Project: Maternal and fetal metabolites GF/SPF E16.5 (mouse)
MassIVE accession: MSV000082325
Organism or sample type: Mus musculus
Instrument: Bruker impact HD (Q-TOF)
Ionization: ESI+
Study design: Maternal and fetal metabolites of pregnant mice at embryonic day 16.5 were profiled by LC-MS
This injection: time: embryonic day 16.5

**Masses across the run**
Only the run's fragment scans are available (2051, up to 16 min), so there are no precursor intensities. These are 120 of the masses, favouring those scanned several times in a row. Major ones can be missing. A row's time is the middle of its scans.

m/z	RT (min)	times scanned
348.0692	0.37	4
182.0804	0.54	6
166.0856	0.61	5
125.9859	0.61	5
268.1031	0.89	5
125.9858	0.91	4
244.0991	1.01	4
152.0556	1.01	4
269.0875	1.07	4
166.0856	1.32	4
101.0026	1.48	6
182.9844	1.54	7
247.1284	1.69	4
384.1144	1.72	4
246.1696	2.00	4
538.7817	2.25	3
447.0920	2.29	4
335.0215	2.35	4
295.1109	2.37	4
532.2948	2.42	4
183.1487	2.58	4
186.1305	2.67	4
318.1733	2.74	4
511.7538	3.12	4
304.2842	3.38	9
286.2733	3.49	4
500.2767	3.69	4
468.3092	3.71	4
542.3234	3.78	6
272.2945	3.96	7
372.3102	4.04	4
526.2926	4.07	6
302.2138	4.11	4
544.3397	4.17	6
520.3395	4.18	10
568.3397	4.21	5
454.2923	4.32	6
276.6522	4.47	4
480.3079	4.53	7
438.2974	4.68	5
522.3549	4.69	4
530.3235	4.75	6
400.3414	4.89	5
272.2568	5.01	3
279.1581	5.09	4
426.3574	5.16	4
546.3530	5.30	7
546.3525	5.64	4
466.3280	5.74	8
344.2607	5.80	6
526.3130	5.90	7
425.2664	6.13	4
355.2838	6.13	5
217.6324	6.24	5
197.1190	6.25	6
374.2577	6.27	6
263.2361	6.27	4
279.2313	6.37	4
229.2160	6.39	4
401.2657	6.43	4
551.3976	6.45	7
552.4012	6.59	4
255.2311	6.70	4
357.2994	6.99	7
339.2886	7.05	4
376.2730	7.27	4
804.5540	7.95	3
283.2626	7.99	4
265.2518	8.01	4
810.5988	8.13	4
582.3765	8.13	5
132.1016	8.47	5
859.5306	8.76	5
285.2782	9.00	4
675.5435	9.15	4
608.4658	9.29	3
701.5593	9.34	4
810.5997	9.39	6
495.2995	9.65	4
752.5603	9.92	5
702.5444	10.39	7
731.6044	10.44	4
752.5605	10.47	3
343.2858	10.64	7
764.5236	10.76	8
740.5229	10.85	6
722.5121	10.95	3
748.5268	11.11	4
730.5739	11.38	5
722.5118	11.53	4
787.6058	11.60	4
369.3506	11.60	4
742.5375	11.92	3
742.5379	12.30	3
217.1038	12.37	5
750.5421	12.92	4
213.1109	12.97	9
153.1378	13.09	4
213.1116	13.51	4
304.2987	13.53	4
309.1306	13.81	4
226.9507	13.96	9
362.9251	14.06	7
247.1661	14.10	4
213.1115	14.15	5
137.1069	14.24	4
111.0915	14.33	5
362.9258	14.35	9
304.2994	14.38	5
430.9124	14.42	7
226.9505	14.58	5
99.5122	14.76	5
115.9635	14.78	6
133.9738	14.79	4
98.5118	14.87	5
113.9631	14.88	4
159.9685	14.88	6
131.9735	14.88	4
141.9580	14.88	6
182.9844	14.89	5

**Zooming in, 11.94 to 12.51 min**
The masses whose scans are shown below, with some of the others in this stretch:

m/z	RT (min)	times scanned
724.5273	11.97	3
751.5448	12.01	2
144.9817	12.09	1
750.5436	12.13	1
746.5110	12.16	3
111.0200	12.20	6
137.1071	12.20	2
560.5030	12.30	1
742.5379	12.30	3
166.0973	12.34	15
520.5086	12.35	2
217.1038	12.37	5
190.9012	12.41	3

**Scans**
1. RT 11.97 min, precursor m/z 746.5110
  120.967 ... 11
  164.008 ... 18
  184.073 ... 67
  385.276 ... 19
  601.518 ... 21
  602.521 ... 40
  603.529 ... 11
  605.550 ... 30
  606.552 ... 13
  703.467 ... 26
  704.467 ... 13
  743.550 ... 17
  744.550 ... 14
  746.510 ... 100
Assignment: Tentative composition C41H74NNaO7P+. Class: Glycerophospholipids.
Fragment ions: 120.967 C2H2O4P+; 164.008 C2H8NNaO4P+; 605.550 C39H73O4+; 703.467 C39H69NaO7P+; 704.467 C39H70NaO7P+•; 746.510 C41H74NNaO7P+ precursor

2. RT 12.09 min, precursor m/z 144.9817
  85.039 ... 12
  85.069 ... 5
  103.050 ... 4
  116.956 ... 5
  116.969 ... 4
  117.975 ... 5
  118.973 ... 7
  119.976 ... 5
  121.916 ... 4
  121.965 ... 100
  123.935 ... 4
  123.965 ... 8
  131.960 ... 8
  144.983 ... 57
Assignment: Likely inorganic or metal-containing ion.

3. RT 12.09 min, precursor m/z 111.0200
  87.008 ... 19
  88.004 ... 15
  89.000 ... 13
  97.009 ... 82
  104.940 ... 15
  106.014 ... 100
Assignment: Tentative composition C2H8O3P+. A better scan would help confirm this. Some main peaks are unassigned, so the spectrum may be mixed.

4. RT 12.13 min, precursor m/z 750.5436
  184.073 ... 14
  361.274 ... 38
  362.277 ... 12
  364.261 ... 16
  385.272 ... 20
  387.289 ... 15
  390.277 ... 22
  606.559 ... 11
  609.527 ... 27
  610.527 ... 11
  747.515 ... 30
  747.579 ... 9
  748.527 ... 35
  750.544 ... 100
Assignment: Ion formula C43H77NO7P+; adduct and structure open. Class: Glycerophospholipids.
Fragment ions: 184.073 C5H15NO4P+; 361.274 C23H37O3+; 387.289 C25H39O3+; 606.559 C42H72NO+; 610.527 C37H73NO3P+; 750.544 C43H77NO7P+ precursor

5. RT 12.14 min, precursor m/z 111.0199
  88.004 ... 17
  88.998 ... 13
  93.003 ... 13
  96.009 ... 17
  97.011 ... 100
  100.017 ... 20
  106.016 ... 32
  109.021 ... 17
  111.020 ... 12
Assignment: Tentative composition C2H8O3P+. A better scan would help confirm this. Some main peaks are unassigned, so the spectrum may be mixed.

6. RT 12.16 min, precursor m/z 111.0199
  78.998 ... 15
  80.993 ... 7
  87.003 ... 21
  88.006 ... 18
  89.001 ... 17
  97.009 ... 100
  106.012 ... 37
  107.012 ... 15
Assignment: Tentative composition C2H8O3P+. A better scan would help confirm this.

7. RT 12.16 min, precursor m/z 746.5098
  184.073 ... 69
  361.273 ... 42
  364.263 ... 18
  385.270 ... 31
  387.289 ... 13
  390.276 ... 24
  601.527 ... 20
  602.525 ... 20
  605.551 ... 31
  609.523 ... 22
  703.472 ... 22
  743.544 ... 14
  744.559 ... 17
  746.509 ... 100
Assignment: Tentative composition C43H73NO7P+. Class: Glycerophospholipids.
Fragment ions: 184.073 C5H15NO4P+; 361.273 C23H37O3+; 364.263 C25H34NO+; 387.289 C25H39O3+; 602.525 C42H68NO+; 609.523 C41H69O3+; 703.472 C41H68O7P+; 746.509 C43H73NO7P+ precursor

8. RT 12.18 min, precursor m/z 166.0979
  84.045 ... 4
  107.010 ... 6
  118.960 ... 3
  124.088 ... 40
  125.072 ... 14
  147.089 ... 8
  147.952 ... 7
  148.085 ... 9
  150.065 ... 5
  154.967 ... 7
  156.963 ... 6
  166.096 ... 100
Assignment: Ion formula C8H12N3O+; adduct and structure open. A better scan would help confirm this.

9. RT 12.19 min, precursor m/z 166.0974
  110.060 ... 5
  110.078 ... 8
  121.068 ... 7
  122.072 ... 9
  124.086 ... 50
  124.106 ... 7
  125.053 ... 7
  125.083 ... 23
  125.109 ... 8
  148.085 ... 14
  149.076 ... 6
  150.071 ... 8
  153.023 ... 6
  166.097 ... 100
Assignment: Likely formula C8H11N3O ([M+H]+, ion C8H12N3O+).

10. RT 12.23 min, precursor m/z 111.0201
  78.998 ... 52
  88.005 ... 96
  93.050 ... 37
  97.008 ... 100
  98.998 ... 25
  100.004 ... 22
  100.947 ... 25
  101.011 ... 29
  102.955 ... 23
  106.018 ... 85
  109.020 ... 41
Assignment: Tentative composition C2H8O3P+. A better scan would help confirm this. Some main peaks are unassigned, so the spectrum may be mixed.

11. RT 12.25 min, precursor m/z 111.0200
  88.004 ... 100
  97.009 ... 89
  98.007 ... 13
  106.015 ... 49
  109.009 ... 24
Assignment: Tentative composition C2H8O3P+. Some main peaks are unassigned, so the spectrum may be mixed.

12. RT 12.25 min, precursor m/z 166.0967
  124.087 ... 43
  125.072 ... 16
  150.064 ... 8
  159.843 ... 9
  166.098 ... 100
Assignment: Ion formula C8H12N3O+; adduct and structure open. Class: Organonitrogen compounds. A better scan would help confirm this.
Fragment ions: 124.087 C6H10N3+; 166.098 C8H12N3O+ precursor

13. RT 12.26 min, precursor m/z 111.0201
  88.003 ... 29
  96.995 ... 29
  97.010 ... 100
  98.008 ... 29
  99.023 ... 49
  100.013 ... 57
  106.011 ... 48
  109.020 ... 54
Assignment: Tentative composition C2H8O3P+. A better scan would help confirm this. Some main peaks are unassigned, so the spectrum may be mixed.

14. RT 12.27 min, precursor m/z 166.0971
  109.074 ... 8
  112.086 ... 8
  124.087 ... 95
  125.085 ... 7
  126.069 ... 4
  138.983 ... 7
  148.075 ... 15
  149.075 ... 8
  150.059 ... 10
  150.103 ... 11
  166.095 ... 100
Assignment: Losses from the precursor: C2H2O to 124.087. Formula candidates: C8H12N3O+ 0.15.

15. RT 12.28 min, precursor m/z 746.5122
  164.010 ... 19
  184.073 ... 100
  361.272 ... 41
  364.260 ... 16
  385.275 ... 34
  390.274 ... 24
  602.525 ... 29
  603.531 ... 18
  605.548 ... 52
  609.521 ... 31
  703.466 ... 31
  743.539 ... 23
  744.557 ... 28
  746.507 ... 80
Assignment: Tentative composition C43H73NO7P+. Class: Glycerophospholipids.
Fragment ions: 164.010 C4H7NO4P+; 184.073 C5H15NO4P+; 361.272 C23H37O3+; 390.274 C20H41NO4P+; 602.525 C42H68NO+; 603.531 C39H71O4+; 609.521 C41H69O3+; 703.466 C41H68O7P+; 746.507 C43H73NO7P+ precursor

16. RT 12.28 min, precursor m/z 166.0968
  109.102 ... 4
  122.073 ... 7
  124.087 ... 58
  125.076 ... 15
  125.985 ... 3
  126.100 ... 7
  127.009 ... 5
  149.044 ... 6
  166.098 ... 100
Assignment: Tentative composition C8H12N3O+.
Fragment ions: 124.087 C6H10N3+; 166.098 C8H12N3O+ precursor

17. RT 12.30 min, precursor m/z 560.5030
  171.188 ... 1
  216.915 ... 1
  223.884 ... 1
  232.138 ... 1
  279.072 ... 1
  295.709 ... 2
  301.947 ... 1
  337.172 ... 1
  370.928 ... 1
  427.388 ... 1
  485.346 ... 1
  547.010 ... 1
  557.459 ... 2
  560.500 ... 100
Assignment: Tentative composition C34H67NNaO3+. This ion alone may not settle the call.

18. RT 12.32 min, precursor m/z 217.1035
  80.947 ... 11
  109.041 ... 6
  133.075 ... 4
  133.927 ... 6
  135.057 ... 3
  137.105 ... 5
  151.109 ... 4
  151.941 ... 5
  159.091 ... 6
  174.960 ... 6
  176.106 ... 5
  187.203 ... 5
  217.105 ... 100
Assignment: Likely inorganic or metal-containing ion. A better scan would help confirm this.

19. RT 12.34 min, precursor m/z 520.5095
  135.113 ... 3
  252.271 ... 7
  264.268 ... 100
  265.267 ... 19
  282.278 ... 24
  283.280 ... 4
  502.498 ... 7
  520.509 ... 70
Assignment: Cer 18:1;O2/16:0, C34H67NO3, [M+H-H2O]+; ceramide by its class-specific fragments. Double-bond positions are not determined.
Fragment ions: 264.268 C18H34N+; 282.278 C18H36NO+; 502.498 C34H64NO+; 520.509 C34H66NO2+ precursor

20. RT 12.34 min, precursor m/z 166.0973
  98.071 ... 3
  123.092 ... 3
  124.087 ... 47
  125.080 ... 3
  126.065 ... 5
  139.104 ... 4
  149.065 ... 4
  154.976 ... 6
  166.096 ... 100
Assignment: Likely formula C8H11N3O ([M+H]+, ion C8H12N3O+).
Fragment ions: 98.071 C4H8N3+; 123.092 C7H11N2+; 124.087 C6H10N3+; 126.065 C5H8N3O+; 166.096 C8H12N3O+ precursor

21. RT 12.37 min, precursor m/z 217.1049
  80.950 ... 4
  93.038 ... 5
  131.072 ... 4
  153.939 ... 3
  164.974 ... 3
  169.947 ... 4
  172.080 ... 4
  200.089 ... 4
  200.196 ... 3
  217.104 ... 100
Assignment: Likely inorganic or metal-containing ion. A better scan would help confirm this.

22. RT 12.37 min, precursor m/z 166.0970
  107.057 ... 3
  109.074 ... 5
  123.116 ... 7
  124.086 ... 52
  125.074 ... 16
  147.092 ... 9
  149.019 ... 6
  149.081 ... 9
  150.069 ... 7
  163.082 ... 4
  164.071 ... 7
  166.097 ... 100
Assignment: Ion formula C8H12N3O+; adduct and structure open. A better scan would help confirm this.

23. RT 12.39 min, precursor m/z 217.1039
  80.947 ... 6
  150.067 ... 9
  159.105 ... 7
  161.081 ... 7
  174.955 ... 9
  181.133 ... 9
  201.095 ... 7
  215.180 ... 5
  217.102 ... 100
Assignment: Likely inorganic or metal-containing ion. A better scan would help confirm this.

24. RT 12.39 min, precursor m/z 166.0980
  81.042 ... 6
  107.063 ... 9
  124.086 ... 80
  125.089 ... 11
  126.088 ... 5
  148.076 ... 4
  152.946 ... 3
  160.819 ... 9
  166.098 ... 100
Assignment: Likely formula C8H11N3O ([M+H]+, ion C8H12N3O+). A better scan would help confirm this.
Fragment ions: 124.086 C6H10N3+; 166.098 C8H12N3O+ precursor

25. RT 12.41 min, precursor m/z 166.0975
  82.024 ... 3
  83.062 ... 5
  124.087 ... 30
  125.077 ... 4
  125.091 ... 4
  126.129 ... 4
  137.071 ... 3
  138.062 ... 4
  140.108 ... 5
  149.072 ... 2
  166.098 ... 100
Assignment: Likely formula C8H11N3O ([M+H]+, ion C8H12N3O+).
Fragment ions: 124.087 C6H10N3+; 137.071 C7H9N2O+; 166.098 C8H12N3O+ precursor

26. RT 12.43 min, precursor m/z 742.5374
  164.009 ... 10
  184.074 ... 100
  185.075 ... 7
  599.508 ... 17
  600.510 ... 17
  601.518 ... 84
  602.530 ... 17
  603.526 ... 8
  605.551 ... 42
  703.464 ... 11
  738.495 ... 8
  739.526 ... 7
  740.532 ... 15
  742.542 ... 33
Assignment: Ion formula C41H77NO8P+; adduct and structure open. Class: Glycerophospholipids.
Fragment ions: 164.009 C4H7NO4P+; 600.510 C35H71NO4P+; 601.518 C39H69O4+; 605.551 C39H73O4+; 742.542 C41H77NO8P+ precursor

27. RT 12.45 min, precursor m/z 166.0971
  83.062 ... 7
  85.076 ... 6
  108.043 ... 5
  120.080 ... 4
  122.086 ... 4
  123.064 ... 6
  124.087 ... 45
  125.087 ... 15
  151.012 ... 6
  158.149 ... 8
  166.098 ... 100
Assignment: Likely formula C8H11N3O ([M+H]+, ion C8H12N3O+). A better scan would help confirm this.
Ranked candidates for C8H11N3O [M+H]+: 10% N-(4,6-dimethylpyrimidin-2-yl)acetamide, CC(=O)Nc1nc(C)cc(C)n1; 90% something else
Fragment ions: 85.076 C4H9N2+; 108.043 C6H6NO+; 124.087 C6H10N3+; 166.098 C8H12N3O+ precursor

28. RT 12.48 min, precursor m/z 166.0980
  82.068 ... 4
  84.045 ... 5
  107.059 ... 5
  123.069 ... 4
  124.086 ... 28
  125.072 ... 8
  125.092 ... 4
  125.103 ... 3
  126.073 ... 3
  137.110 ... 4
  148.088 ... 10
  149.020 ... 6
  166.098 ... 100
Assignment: Tentative composition C8H12N3O+.

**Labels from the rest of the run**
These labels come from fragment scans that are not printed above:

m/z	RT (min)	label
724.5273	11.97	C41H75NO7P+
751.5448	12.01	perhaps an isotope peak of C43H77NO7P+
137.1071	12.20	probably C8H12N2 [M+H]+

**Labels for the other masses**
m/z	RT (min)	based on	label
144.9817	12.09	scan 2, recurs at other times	probably an inorganic or metal-containing ion (perhaps background, or a peak's tail)
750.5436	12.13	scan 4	C43H77NO7P+
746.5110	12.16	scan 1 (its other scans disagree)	tentatively C41H74NNaO7P+
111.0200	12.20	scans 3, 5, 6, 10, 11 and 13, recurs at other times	tentatively C2H8O3P+ (the spectrum may be mixed) (perhaps background, or a peak's tail)
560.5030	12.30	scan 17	tentatively C34H67NNaO3+
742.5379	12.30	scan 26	C41H77NO8P+
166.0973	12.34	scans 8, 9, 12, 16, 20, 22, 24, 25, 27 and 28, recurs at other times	probably C8H11N3O [M+H]+ (perhaps background, or a peak's tail)
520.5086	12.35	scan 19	Cer 18:1;O2/16:0, C34H67NO3 [M+H-H2O]+
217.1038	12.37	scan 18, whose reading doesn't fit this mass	no label
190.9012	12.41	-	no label